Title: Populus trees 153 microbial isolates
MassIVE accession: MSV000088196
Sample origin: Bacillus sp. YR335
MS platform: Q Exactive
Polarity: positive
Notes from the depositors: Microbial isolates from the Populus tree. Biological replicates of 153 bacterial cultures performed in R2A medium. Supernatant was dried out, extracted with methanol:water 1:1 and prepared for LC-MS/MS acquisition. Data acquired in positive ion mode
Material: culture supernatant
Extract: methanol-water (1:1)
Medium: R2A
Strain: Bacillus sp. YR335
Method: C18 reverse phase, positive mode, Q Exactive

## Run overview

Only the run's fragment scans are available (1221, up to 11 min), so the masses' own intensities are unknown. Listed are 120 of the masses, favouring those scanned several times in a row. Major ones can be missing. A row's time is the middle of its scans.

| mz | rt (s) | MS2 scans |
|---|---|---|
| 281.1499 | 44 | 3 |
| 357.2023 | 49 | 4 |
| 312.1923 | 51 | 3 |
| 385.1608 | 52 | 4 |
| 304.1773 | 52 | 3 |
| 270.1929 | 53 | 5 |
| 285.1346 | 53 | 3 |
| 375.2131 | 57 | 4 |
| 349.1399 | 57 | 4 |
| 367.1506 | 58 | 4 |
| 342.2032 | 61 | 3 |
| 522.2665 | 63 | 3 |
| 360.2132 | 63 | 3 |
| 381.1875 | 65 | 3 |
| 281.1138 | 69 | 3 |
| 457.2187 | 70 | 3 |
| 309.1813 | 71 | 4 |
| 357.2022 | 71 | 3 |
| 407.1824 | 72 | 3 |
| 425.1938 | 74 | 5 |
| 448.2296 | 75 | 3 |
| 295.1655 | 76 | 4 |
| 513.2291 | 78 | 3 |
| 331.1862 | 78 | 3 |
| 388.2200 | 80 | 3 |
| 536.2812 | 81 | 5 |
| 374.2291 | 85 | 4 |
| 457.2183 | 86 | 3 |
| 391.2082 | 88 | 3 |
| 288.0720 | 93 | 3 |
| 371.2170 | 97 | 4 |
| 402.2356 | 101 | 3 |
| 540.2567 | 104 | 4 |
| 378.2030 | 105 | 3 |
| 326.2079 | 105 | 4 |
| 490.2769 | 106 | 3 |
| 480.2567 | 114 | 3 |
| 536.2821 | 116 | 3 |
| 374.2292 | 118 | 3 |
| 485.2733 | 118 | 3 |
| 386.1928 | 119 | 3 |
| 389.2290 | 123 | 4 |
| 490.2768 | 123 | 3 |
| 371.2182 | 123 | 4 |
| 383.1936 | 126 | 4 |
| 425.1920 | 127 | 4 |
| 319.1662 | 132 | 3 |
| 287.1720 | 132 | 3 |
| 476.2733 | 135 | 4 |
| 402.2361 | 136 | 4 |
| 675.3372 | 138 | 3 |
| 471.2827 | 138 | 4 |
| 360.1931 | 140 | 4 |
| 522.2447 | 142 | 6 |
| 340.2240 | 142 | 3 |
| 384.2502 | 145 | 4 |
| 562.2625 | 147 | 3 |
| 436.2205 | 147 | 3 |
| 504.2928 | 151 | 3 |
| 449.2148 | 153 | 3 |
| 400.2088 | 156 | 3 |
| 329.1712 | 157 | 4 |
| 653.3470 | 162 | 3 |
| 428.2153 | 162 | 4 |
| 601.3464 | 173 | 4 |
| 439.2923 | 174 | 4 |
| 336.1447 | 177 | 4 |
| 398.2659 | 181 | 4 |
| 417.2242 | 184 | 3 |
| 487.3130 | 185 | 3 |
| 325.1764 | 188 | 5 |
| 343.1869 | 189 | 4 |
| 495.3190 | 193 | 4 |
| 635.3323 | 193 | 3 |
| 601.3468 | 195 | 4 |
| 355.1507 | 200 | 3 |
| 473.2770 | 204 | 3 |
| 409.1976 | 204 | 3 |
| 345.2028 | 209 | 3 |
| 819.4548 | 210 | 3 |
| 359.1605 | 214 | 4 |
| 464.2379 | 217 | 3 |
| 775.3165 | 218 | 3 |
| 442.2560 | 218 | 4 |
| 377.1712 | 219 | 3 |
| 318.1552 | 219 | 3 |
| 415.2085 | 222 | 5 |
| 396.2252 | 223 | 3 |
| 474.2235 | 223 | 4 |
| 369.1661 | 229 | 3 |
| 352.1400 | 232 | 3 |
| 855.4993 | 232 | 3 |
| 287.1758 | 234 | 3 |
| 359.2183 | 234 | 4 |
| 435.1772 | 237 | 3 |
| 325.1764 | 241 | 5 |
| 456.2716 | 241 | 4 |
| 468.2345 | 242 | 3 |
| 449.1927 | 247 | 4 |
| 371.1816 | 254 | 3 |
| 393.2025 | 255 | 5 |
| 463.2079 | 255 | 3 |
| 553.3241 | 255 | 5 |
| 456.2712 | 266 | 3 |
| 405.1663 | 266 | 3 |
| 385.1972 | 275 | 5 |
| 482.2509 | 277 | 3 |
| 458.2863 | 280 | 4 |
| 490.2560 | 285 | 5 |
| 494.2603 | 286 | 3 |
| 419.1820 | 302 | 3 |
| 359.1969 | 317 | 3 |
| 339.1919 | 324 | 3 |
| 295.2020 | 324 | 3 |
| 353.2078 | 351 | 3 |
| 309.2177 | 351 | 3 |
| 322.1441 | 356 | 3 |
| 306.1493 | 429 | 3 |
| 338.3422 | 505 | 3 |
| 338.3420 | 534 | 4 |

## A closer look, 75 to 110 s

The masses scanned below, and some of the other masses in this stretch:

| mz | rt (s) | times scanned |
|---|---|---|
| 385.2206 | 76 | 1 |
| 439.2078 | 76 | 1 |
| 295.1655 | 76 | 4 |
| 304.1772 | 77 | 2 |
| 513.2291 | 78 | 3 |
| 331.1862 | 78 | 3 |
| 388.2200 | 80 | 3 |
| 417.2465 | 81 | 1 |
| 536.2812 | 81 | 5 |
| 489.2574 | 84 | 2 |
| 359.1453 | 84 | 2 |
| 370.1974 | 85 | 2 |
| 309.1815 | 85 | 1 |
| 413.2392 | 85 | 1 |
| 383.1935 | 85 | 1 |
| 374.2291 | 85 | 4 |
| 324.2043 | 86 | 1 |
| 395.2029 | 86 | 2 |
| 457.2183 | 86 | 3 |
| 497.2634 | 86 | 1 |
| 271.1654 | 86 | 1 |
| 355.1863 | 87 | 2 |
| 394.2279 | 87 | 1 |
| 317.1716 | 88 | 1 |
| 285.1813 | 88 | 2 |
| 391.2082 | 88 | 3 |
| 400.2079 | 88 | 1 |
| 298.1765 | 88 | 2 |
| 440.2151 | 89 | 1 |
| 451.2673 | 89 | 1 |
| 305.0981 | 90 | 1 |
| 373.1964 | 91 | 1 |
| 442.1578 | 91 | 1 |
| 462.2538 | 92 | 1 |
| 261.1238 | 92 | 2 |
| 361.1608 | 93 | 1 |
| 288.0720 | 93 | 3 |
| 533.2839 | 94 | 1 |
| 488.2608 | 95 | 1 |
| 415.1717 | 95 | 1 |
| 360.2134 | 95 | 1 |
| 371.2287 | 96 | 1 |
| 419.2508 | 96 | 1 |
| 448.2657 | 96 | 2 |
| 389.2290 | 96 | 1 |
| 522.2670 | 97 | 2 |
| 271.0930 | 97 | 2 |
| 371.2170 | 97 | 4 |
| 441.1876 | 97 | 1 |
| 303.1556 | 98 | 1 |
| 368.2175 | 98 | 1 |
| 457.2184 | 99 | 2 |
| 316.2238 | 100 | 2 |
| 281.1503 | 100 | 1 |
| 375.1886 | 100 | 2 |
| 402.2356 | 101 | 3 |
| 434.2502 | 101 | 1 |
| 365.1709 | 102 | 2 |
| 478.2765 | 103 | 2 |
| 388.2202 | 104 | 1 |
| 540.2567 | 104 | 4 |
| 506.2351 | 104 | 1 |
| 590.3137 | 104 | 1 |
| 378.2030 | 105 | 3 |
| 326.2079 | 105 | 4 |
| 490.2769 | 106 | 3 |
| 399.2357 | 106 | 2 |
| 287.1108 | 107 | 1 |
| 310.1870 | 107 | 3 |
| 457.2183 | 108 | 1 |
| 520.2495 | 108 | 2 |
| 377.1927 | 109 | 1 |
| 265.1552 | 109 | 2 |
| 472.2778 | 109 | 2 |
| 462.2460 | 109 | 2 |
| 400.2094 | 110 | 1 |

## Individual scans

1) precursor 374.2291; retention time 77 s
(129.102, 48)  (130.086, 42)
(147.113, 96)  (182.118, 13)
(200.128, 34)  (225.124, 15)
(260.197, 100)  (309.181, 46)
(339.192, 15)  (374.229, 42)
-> Ion C17H32N3O6+, likely [M+H]+ of C17H31N3O6; structure open.
Peak formulas, by exact mass: 130.086 C6H12NO2+; 147.113 C6H15N2O2+; 182.118 C10H16NO2+; 200.128 C10H18NO3+; 225.124 C11H17N2O3+; 260.197 C12H26N3O3+; 309.181 C16H25N2O4+; 339.192 C17H27N2O5+ loss of H2O + NH3; 374.229 C17H32N3O6+ (precursor)

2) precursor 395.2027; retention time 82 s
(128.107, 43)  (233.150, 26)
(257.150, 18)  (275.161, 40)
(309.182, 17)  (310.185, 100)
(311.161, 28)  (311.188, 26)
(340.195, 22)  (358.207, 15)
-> Tentative composition C16H31N2O9+.

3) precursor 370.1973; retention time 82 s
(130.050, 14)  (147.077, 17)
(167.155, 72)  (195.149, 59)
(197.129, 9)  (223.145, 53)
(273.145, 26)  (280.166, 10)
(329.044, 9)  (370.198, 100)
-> Ion C17H28N3O6+, likely [M+H]+ of C17H27N3O6; structure open.
Peak formulas, by exact mass: 130.050 C5H8NO3+; 147.077 C5H11N2O3+; 167.155 C10H19N2+; 195.149 C11H19N2O+; 197.129 C10H17N2O2+; 223.145 C12H19N2O2+; 273.145 C12H21N2O5+ loss of C5H7NO; 280.166 C14H22N3O3+ loss of C3H6O3; 370.198 C17H28N3O6+ (precursor)

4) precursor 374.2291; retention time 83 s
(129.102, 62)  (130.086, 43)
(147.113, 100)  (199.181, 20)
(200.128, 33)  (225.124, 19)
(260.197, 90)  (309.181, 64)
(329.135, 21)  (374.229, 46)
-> Ion C17H32N3O6+, likely [M+H]+ of C17H31N3O6; structure open.
Peak formulas, by exact mass: 130.086 C6H12NO2+; 147.113 C6H15N2O2+; 199.181 C11H23N2O+; 200.128 C10H18NO3+; 225.124 C11H17N2O3+; 260.197 C12H26N3O3+; 309.181 C16H25N2O4+; 374.229 C17H32N3O6+ (precursor)

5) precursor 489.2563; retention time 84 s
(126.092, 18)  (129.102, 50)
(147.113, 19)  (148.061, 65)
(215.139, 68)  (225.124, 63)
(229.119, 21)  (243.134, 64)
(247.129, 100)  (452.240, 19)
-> Small ions: 148.061 C5H10NO4+, 147.113 C6H15N2O2+, 126.092 C7H12NO+. Candidate ion formulas, none certain: C21H37N4O9+, score 0.43.

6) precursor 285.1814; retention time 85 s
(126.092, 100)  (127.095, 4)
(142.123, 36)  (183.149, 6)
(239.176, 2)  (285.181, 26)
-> Ion C14H25N2O4+, likely [M+H]+ of C14H24N2O4; structure open.
Peak formulas, by exact mass: 126.092 C7H12NO+; 142.123 C8H16NO+; 183.149 C10H19N2O+; 285.181 C14H25N2O4+ (precursor)

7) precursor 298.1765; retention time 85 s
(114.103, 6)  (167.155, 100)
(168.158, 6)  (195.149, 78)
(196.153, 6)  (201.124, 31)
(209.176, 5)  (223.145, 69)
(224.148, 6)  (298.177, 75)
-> Tentative composition C14H24N3O4+.
Peak formulas, by exact mass: 114.103 C5H12N3+; 167.155 C10H19N2+; 195.149 C11H19N2O+; 201.124 C9H17N2O3+ loss of C5H7NO; 223.145 C12H19N2O2+ loss of C2H5NO2; 298.177 C14H24N3O4+ (precursor)

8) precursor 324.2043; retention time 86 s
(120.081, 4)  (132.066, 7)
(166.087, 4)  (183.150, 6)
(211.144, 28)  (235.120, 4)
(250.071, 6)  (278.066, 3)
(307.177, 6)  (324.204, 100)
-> Mass differences fit NH3 to 307.177. Small ions: 132.066 C5H10NO3+.

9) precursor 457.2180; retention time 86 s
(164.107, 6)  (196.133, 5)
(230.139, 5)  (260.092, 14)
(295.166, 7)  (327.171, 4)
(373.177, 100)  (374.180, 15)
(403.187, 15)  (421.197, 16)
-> Ion C21H33N2O9+, likely [M+H]+ of C21H32N2O9; structure open.
Peak formulas, by exact mass: 164.107 C10H14NO+; 196.133 C11H18NO2+; 230.139 C11H20NO4+; 295.166 C15H23N2O4+; 373.177 C20H25N2O5+; 403.187 C21H27N2O6+ loss of 3 H2O; 421.197 C21H29N2O7+ loss of 2 H2O

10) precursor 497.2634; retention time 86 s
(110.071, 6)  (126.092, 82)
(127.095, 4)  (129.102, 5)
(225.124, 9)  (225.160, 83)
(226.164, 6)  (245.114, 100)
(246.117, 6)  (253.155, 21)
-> Small ions: 126.092 C7H12NO+, 110.071 C5H8N3+.

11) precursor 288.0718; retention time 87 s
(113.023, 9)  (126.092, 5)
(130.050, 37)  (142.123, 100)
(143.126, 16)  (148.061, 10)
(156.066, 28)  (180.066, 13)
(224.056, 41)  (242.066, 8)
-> Ion C11H14NO8+, likely [M+H]+ of C11H13NO8; structure open.
Peak formulas, by exact mass: 113.023 C5H5O3+; 126.092 C7H12NO+; 130.050 C5H8NO3+; 148.061 C5H10NO4+; 156.066 C7H10NO3+; 180.066 C9H10NO3+; 224.056 C10H10NO5+ loss of CH2O2 + H2O; 242.066 C10H12NO6+ loss of CH2O2

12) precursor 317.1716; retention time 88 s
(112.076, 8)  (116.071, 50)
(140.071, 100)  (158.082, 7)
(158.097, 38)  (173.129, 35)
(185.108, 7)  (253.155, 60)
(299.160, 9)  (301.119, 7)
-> Ion C14H25N2O6+, likely [M+H]+ of C14H24N2O6; structure open.
Peak formulas, by exact mass: 112.076 C6H10NO+; 116.071 C5H10NO2+; 140.071 C7H10NO2+; 158.082 C7H12NO3+; 158.097 C11H12N+; 173.129 C8H17N2O2+; 185.108 C12H13N2+; 253.155 C13H21N2O3+ loss of CH2O2 + H2O; 299.160 C14H23N2O5+ loss of H2O

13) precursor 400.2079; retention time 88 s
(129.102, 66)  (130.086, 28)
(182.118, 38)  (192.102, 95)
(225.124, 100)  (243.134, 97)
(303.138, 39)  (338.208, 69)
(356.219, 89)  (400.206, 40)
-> Mass differences fit CO2 to 356.219. Candidate ion formulas, none certain: C18H30N3O7+, score 0.54. The first would be C18H29N3O7 as [M+H]+. Assuming C18H30N3O7+: assigned ions: 356.219 C17H30N3O5+, 338.208 C17H28N3O4+, 243.134 C11H19N2O4+, 225.124 C11H17N2O3+, 192.102 C11H14NO2+, 182.118 C10H16NO2+, 130.086 C6H12NO2+.

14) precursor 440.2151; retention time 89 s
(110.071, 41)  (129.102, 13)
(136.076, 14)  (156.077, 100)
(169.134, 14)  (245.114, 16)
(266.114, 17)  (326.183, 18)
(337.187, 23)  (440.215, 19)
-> Ion C19H30N5O7+, likely [M+H]+ of C19H29N5O7; structure open.
Peak formulas, by exact mass: 110.071 C5H8N3+; 136.076 C8H10NO+; 156.077 C6H10N3O2+; 169.134 C9H17N2O+; 245.114 C10H17N2O5+; 266.114 C12H16N3O4+; 326.183 C14H24N5O4+; 337.187 C16H25N4O4+; 440.215 C19H30N5O7+ (precursor)

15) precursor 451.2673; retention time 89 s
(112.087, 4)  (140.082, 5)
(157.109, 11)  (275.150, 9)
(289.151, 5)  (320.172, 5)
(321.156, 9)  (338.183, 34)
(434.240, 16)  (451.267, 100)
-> [M+H]+ of C21H34N6O5; a weak lead is Arg-Tyr-Ile, CCC(C)C(NC(=O)C(Cc1ccc(O)cc1)NC(=O)C(N)CCCN=C(N)N)C(=O)O or something close to it. Likely class: Polypeptides.
Ranked candidates for C21H34N6O5 [M+H]+: 0.05 Arg-Tyr-Ile, CCC(C)C(NC(=O)C(Cc1ccc(O)cc1)NC(=O)C(N)CCCN=C(N)N)C(=O)O; 0.05 Arg-Tyr-Leu, CC(C)CC(NC(=O)C(Cc1ccc(O)cc1)NC(=O)C(N)CCCN=C(N)N)C(=O)O; 0.90 something else
Peak formulas, by exact mass: 112.087 C5H10N3+; 140.082 C6H10N3O+; 157.109 C6H13N4O+; 275.150 C14H19N4O2+; 289.151 C11H21N4O5+; 320.172 C15H22N5O3+; 321.156 C15H21N4O4+; 338.183 C15H24N5O4+; 434.240 C21H32N5O5+ loss of NH3; 451.267 C21H35N6O5+ (precursor)

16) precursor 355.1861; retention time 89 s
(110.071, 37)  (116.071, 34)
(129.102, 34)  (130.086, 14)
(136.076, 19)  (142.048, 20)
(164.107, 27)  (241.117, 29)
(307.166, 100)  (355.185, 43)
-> Ion C17H27N2O6+, likely [M+H]+ of C17H26N2O6; structure open.
Peak formulas, by exact mass: 116.071 C5H10NO2+; 130.086 C6H12NO2+; 136.076 C8H10NO+; 164.107 C10H14NO+; 307.166 C16H23N2O4+ loss of CH4O2; 355.185 C17H27N2O6+ (precursor)

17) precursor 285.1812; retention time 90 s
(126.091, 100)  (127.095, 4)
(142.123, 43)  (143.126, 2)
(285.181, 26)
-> Ion C14H25N2O4+, likely [M+H]+ of C14H24N2O4; structure open.
Peak formulas, by exact mass: 126.091 C7H12NO+; 142.123 C8H16NO+; 285.181 C14H25N2O4+ (precursor)

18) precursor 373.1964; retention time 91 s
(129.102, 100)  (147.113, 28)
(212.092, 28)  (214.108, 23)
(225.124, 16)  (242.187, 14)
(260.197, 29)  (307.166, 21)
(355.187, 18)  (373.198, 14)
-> Ion C17H29N2O7+, likely [M+H]+ of C17H28N2O7; structure open. Likely class: Carboxylic acids and derivatives.
Peak formulas, by exact mass: 147.113 C6H15N2O2+; 212.092 C10H14NO4+; 214.108 C10H16NO4+; 225.124 C11H17N2O3+; 307.166 C16H23N2O4+; 355.187 C17H27N2O6+ loss of H2O; 373.198 C17H29N2O7+ (precursor)

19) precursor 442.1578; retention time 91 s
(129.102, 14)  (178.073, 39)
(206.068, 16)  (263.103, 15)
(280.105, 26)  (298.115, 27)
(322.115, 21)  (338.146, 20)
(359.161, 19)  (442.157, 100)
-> Tentative composition C17H24N5O9+.
Peak formulas, by exact mass: 178.073 C7H8N5O+; 206.068 C8H8N5O2+; 263.103 C13H15N2O4+; 280.105 C11H14N5O4+; 298.115 C11H16N5O5+; 322.115 C13H16N5O5+; 338.146 C14H20N5O5+; 442.157 C17H24N5O9+ (precursor)

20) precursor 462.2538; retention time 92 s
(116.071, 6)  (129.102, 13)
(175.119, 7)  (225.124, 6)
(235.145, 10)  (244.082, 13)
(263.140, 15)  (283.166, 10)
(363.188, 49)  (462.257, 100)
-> Small ions: 116.071 C5H10NO2+.

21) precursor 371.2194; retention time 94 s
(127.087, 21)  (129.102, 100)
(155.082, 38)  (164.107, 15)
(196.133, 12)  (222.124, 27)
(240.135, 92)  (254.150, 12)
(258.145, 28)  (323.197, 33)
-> Small ions: 164.107 C10H14NO+, 155.082 C7H11N2O2+, 127.087 C6H11N2O+.

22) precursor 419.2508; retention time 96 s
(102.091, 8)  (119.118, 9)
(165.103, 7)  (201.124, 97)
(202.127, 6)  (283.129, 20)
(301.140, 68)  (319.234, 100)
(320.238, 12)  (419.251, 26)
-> Tentatively bisucaberin B, NCCCCCN(O)C(=O)CCC(=O)NCCCCCN(O)C(=O)CCC(=O)O (C18H34N4O7, [M+H]+).
Ranked candidates for C18H34N4O7 [M+H]+: 0.60 bisucaberin B, NCCCCCN(O)C(=O)CCC(=O)NCCCCCN(O)C(=O)CCC(=O)O; 0.40 something else
Peak formulas, by exact mass: 102.091 C5H12NO+; 119.118 C5H15N2O+; 165.103 C9H13N2O+; 201.124 C9H17N2O3+; 301.140 C13H21N2O6+; 319.234 C14H31N4O4+; 419.251 C18H35N4O7+ (precursor)

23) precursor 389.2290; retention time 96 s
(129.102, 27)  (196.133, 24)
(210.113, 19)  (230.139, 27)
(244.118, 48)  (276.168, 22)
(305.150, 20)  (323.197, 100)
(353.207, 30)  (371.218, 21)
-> Ion C18H33N2O7+, likely [M+H]+ of C18H32N2O7; structure open.
Peak formulas, by exact mass: 196.133 C11H18NO2+; 210.113 C11H16NO3+; 230.139 C11H20NO4+; 244.118 C11H18NO5+; 305.150 C16H21N2O4+; 323.197 C17H27N2O4+; 353.207 C18H29N2O5+ loss of 2 H2O; 371.218 C18H31N2O6+ loss of H2O

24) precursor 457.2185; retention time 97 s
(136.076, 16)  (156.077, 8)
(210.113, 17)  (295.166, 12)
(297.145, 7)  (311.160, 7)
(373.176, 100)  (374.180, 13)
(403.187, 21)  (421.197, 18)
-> Ion C21H33N2O9+, likely [M+H]+ of C21H32N2O9; structure open. This scan alone may not settle the call.
Peak formulas, by exact mass: 136.076 C8H10NO+; 210.113 C11H16NO3+; 295.166 C15H23N2O4+; 297.145 C14H21N2O5+; 311.160 C15H23N2O5+; 373.176 C20H25N2O5+; 403.187 C21H27N2O6+ loss of 3 H2O; 421.197 C21H29N2O7+ loss of 2 H2O

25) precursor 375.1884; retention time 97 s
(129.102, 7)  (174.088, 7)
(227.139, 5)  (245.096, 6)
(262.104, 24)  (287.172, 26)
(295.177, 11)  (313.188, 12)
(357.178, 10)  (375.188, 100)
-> Tentative composition C15H27N4O7+.
Peak formulas, by exact mass: 174.088 C6H12N3O3+; 227.139 C11H19N2O3+; 262.104 C9H16N3O6+; 287.172 C12H23N4O4+ loss of C3H4O3; 295.177 C14H23N4O3+ loss of CH4O4; 313.188 C14H25N4O4+ loss of CH2O3; 357.178 C15H25N4O6+ loss of H2O; 375.188 C15H27N4O7+ (precursor)

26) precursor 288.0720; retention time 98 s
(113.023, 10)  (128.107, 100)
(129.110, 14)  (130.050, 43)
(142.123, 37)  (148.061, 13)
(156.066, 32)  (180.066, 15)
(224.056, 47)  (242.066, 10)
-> Ion C11H14NO8+, likely [M+H]+ of C11H13NO8; structure open. Likely class: Carboxylic acids and derivatives.
Peak formulas, by exact mass: 113.023 C5H5O3+; 130.050 C5H8NO3+; 148.061 C5H10NO4+; 156.066 C7H10NO3+; 180.066 C9H10NO3+; 224.056 C10H10NO5+ loss of CH2O2 + H2O; 242.066 C10H12NO6+ loss of CH2O2

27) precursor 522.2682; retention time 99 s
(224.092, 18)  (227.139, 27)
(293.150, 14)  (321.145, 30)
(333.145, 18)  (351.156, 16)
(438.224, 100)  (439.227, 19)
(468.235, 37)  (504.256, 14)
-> Not annotated.

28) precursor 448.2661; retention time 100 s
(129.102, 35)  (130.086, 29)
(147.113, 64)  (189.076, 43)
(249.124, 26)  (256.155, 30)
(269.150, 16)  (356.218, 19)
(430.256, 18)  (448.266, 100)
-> Mass differences fit H2O to 430.256. Small ions: 147.113 C6H15N2O2+, 130.086 C6H12NO2+. Candidate ion formulas, none certain: C20H38N3O8+, score 0.45.

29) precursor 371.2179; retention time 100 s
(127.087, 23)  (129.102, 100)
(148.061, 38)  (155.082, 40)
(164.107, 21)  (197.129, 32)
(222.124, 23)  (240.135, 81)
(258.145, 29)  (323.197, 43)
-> Elutes with scan 23, and the two masses fit one molecule, C18H32N2O7, as [M+H]+ there and [M+H-H2O]+ here. The ion is then C18H31N2O6+.
Peak formulas, by exact mass: 127.087 C6H11N2O+; 148.061 C5H10NO4+; 155.082 C7H11N2O2+; 164.107 C10H14NO+; 197.129 C10H17N2O2+; 323.197 C17H27N2O4+ loss of CH4O2

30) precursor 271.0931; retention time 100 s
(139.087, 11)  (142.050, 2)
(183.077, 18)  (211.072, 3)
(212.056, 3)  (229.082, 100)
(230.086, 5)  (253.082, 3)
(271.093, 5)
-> Ion C11H15N2O6+, likely [M+H]+ of C11H14N2O6; structure open.
Peak formulas, by exact mass: 139.087 C7H11N2O+; 183.077 C8H11N2O3+ loss of C3H4O3; 229.082 C9H13N2O5+ loss of C2H2O; 271.093 C11H15N2O6+ (precursor)

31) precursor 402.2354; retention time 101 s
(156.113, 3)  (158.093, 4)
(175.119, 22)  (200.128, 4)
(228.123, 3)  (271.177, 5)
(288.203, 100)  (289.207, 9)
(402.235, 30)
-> Ion C17H32N5O6+, likely [M+H]+ of C17H31N5O6; structure open. This scan alone may not settle the call.
Peak formulas, by exact mass: 158.093 C6H12N3O2+; 175.119 C6H15N4O2+; 271.177 C12H23N4O3+; 288.203 C12H26N5O3+; 402.235 C17H32N5O6+ (precursor)

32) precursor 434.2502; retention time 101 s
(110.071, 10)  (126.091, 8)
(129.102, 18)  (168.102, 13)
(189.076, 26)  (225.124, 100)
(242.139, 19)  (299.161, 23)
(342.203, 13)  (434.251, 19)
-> Tentative composition C19H36N3O8+.
Peak formulas, by exact mass: 110.071 C5H8N3+; 126.091 C7H12NO+; 168.102 C9H14NO2+; 189.076 C8H13O5+; 225.124 C11H17N2O3+; 242.139 C12H20NO4+; 299.161 C14H23N2O5+; 342.203 C16H28N3O5+ loss of C3H8O3; 434.251 C19H36N3O8+ (precursor)

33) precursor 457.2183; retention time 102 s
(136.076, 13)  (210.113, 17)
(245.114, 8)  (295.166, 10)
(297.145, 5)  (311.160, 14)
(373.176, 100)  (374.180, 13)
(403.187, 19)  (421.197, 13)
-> Ion C21H33N2O9+, likely [M+H]+ of C21H32N2O9; structure open. This scan alone may not settle the call.
Peak formulas, by exact mass: 136.076 C8H10NO+; 210.113 C11H16NO3+; 245.114 C10H17N2O5+; 295.166 C15H23N2O4+; 297.145 C14H21N2O5+; 311.160 C15H23N2O5+; 373.176 C20H25N2O5+; 403.187 C21H27N2O6+ loss of 3 H2O; 421.197 C21H29N2O7+ loss of 2 H2O

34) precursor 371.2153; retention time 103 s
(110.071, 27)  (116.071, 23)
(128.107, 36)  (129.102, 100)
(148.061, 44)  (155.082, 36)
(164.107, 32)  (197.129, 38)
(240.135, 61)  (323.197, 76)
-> Appears at about the same time as scan 23, and the two masses fit one molecule, C18H32N2O7, as [M+H]+ there and [M+H-H2O]+ here. Going by this scan only: Small ions: 164.107 C10H14NO+, 155.082 C7H11N2O2+, 148.061 C5H10NO4+, 128.107 C7H14NO+, 116.071 C5H10NO2+, 110.071 C5H8N3+. Often a marker: 110.071 (histidine immonium); isomers are possible.

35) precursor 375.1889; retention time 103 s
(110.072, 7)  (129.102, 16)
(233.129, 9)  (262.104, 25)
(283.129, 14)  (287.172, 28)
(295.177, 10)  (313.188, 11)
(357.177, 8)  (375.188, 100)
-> Tentative composition C15H27N4O7+.
Peak formulas, by exact mass: 110.072 C5H8N3+; 233.129 C13H17N2O2+; 262.104 C9H16N3O6+; 283.129 C13H19N2O5+ loss of C2H8N2O2; 287.172 C12H23N4O4+ loss of C3H4O3; 295.177 C14H23N4O3+ loss of CH4O4; 313.188 C14H25N4O4+ loss of CH2O3; 357.177 C15H25N4O6+ loss of H2O; 375.188 C15H27N4O7+ (precursor)

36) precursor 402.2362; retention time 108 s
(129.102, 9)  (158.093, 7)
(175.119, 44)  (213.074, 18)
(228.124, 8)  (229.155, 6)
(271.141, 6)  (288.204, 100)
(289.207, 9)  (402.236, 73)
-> Tentative composition C17H32N5O6+. This scan alone may not settle the call.
Peak formulas, by exact mass: 158.093 C6H12N3O2+; 175.119 C6H15N4O2+; 213.074 C8H11N3O4+•; 228.124 C11H18NO4+; 229.155 C11H21N2O3+; 271.141 C11H19N4O4+; 288.204 C12H26N5O3+; 402.236 C17H32N5O6+ (precursor)

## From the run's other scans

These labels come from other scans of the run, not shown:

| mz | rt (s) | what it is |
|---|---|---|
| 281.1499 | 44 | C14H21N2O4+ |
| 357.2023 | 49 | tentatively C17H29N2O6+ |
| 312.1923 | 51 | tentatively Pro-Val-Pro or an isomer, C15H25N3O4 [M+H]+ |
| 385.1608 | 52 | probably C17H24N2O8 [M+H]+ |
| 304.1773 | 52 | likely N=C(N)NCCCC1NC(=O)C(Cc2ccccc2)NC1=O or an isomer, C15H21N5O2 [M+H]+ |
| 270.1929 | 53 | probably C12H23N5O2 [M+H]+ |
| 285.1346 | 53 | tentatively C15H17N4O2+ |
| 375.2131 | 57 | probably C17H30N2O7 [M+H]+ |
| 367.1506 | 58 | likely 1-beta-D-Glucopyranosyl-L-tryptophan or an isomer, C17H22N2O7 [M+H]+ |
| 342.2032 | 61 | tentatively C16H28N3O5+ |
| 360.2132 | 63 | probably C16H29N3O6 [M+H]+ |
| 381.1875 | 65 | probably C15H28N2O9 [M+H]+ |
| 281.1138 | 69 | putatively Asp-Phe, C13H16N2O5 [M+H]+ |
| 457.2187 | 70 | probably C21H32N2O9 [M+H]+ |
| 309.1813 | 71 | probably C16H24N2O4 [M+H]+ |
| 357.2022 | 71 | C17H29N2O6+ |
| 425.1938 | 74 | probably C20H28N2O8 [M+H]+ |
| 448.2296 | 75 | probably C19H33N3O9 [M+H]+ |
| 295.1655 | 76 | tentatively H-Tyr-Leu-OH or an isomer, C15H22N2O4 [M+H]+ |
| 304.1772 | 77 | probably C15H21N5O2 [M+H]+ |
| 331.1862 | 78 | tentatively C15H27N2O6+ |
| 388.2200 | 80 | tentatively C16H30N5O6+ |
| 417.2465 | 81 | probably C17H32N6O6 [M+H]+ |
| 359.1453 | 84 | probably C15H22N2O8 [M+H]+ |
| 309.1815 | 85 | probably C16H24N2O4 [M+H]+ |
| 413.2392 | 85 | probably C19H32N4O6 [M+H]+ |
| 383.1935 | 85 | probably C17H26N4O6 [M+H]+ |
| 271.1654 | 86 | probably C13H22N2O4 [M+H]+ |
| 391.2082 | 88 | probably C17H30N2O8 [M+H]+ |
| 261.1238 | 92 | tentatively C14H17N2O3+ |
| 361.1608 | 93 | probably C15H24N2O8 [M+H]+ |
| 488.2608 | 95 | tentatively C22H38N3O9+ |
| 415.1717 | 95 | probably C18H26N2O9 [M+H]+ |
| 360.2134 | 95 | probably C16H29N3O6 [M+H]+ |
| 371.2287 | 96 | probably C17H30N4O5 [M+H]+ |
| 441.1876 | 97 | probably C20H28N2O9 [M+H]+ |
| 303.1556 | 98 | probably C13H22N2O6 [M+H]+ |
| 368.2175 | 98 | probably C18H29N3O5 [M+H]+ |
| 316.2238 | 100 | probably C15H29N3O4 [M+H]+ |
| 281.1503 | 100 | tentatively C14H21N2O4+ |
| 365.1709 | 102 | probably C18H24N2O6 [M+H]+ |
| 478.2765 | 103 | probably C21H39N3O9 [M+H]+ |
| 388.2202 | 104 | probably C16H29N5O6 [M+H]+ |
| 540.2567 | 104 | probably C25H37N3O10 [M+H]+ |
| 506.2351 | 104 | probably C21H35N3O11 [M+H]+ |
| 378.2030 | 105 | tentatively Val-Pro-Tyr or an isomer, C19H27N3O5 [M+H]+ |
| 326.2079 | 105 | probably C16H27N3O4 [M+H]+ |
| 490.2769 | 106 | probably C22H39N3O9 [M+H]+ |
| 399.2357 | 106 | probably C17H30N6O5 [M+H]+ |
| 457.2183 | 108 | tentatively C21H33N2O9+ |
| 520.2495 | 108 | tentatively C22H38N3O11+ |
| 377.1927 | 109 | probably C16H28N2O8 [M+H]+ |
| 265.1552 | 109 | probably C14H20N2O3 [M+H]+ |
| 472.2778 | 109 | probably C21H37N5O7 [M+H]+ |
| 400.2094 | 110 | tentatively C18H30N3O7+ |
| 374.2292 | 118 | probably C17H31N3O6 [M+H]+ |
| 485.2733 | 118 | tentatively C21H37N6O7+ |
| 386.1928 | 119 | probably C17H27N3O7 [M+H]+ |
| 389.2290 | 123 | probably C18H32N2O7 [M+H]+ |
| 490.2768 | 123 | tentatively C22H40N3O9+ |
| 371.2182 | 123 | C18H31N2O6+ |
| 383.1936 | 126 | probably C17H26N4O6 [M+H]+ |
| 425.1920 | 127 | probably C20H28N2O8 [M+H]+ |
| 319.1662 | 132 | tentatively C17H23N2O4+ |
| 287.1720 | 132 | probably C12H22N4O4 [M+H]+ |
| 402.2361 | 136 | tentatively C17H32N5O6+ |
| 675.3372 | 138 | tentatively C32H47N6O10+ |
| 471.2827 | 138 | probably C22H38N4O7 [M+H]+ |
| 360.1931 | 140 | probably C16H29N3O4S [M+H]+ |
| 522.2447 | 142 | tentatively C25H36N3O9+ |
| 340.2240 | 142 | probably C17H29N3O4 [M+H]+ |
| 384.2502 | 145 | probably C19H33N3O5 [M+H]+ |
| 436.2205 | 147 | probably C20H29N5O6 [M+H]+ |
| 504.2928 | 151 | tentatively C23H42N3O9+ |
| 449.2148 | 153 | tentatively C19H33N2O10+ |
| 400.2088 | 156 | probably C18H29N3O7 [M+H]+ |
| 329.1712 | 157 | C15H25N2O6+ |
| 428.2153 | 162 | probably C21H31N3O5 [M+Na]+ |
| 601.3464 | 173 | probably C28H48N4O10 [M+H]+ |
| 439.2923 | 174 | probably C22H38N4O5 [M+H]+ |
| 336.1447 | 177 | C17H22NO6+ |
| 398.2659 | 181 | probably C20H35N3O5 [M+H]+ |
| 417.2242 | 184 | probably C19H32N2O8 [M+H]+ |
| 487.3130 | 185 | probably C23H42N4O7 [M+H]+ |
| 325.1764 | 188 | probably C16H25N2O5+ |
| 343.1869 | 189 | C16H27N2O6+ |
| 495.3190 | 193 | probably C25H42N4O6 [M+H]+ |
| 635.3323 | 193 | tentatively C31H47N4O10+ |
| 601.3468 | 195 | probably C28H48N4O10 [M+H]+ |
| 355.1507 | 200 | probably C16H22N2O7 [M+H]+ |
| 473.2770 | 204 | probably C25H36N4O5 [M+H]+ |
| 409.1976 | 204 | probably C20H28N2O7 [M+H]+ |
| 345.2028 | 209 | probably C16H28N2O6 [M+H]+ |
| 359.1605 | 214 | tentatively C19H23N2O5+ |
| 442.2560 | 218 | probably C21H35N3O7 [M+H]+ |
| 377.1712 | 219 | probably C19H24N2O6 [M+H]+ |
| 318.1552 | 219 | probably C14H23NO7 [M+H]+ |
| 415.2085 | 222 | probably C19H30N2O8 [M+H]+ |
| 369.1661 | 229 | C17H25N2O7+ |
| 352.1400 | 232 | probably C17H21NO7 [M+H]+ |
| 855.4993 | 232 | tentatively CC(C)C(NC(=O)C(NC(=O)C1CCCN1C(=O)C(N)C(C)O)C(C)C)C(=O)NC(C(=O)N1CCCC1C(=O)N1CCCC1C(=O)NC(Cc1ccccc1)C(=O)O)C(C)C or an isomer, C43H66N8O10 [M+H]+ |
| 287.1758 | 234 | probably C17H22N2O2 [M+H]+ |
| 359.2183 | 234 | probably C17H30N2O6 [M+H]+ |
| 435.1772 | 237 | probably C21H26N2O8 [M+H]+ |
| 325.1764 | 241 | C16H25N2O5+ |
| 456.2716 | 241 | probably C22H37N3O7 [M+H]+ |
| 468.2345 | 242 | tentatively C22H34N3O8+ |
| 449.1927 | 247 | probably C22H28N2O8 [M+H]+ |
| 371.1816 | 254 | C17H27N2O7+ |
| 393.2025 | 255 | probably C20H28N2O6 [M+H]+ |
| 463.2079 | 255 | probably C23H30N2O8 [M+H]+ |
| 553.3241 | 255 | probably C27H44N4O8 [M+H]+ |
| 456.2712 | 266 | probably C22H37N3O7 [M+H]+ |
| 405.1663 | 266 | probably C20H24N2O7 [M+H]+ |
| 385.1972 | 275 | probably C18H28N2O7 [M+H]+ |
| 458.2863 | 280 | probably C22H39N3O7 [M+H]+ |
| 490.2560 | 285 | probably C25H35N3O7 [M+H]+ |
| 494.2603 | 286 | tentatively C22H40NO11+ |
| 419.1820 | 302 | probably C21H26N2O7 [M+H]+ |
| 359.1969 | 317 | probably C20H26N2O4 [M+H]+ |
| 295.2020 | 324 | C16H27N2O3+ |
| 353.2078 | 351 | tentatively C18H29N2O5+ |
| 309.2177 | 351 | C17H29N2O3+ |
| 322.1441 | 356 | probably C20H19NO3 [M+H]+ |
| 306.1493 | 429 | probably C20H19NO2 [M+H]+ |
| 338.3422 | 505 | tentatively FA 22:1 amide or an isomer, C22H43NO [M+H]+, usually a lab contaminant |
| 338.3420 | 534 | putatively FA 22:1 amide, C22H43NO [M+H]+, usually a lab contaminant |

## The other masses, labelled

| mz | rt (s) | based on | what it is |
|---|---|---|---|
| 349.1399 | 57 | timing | probably [M+H-H2O]+ of the molecule that gives 367.1506 (likely 1-beta-D-Glucopyranosyl-L-tryptophan or an isomer) |
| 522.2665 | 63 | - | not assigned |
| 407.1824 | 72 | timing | probably [M+H-H2O]+ of the molecule that gives 425.1938 (C20H28N2O8) |
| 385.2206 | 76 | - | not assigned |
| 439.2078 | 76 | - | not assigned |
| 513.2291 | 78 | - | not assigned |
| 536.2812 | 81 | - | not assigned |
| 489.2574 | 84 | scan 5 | not assigned |
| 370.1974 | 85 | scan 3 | probably C17H27N3O6 [M+H]+ |
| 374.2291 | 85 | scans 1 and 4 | probably C17H31N3O6 [M+H]+ |
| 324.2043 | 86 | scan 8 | not assigned |
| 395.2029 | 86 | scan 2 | tentatively C16H31N2O9+ |
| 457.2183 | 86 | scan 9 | probably C21H32N2O9 [M+H]+ |
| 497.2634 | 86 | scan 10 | not assigned |
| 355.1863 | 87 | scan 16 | probably C17H26N2O6 [M+H]+ |
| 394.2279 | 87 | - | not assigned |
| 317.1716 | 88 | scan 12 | probably C14H24N2O6 [M+H]+ |
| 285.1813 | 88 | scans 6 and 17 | probably C14H24N2O4 [M+H]+ |
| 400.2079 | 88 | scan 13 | not assigned |
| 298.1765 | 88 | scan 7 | tentatively C14H24N3O4+ |
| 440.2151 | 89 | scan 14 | probably C19H29N5O7 [M+H]+ |
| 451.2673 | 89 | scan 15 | tentatively Arg-Tyr-Ile or an isomer, C21H34N6O5 [M+H]+ |
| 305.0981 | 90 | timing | probably [M+NH4]+ of the molecule that gives 288.0720 (C11H13NO8) |
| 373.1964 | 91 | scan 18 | probably C17H28N2O7 [M+H]+ |
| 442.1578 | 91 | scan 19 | tentatively C17H24N5O9+ |
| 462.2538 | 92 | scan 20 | not assigned |
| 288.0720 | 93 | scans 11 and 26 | probably C11H13NO8 [M+H]+ |
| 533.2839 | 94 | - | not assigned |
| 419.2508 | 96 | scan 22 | tentatively bisucaberin B, C18H34N4O7 [M+H]+ |
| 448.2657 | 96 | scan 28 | not assigned |
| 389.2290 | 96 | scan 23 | probably C18H32N2O7 [M+H]+ |
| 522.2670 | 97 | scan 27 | not assigned |
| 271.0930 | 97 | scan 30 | probably C11H14N2O6 [M+H]+ |
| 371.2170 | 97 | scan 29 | tentatively C18H31N2O6+ |
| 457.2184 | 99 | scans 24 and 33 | probably C21H32N2O9 [M+H]+ |
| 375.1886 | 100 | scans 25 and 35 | tentatively C15H27N4O7+ |
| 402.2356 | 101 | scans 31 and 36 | probably C17H31N5O6 [M+H]+ |
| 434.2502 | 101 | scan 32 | tentatively C19H36N3O8+ |
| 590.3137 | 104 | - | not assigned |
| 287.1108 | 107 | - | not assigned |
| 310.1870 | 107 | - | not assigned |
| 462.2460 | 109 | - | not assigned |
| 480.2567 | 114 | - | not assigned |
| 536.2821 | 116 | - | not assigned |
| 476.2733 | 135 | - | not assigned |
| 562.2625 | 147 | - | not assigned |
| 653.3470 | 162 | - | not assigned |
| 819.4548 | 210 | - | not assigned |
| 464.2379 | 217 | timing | probably [M+Na]+ of the molecule that gives 442.2560 (C21H35N3O7) |
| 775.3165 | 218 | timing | probably [2M+Na]+ of the molecule that gives 377.1712 (C19H24N2O6) |
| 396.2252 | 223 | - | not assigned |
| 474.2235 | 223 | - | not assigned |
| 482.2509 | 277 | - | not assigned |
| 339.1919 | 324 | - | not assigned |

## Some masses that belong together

- At 58 s, 2 masses probably come from one molecule, likely 1-beta-D-Glucopyranosyl-L-tryptophan or an isomer (C17H22N2O7): 367.1506 [M+H]+ and 349.1399 [M+H-H2O]+.
- At 74 s, 2 masses probably come from one molecule, C20H28N2O8: 425.1938 [M+H]+ and 407.1824 [M+H-H2O]+.
- At 93 s, 2 masses probably come from one molecule, C11H13NO8: 288.0720 [M+H]+ and 305.0981 [M+NH4]+.
- At 218 s, 2 masses probably come from one molecule, C21H35N3O7: 442.2560 [M+H]+ and 464.2379 [M+Na]+.
- At 219 s, 2 masses probably come from one molecule, C19H24N2O6: 377.1712 [M+H]+ and 775.3165 [2M+Na]+.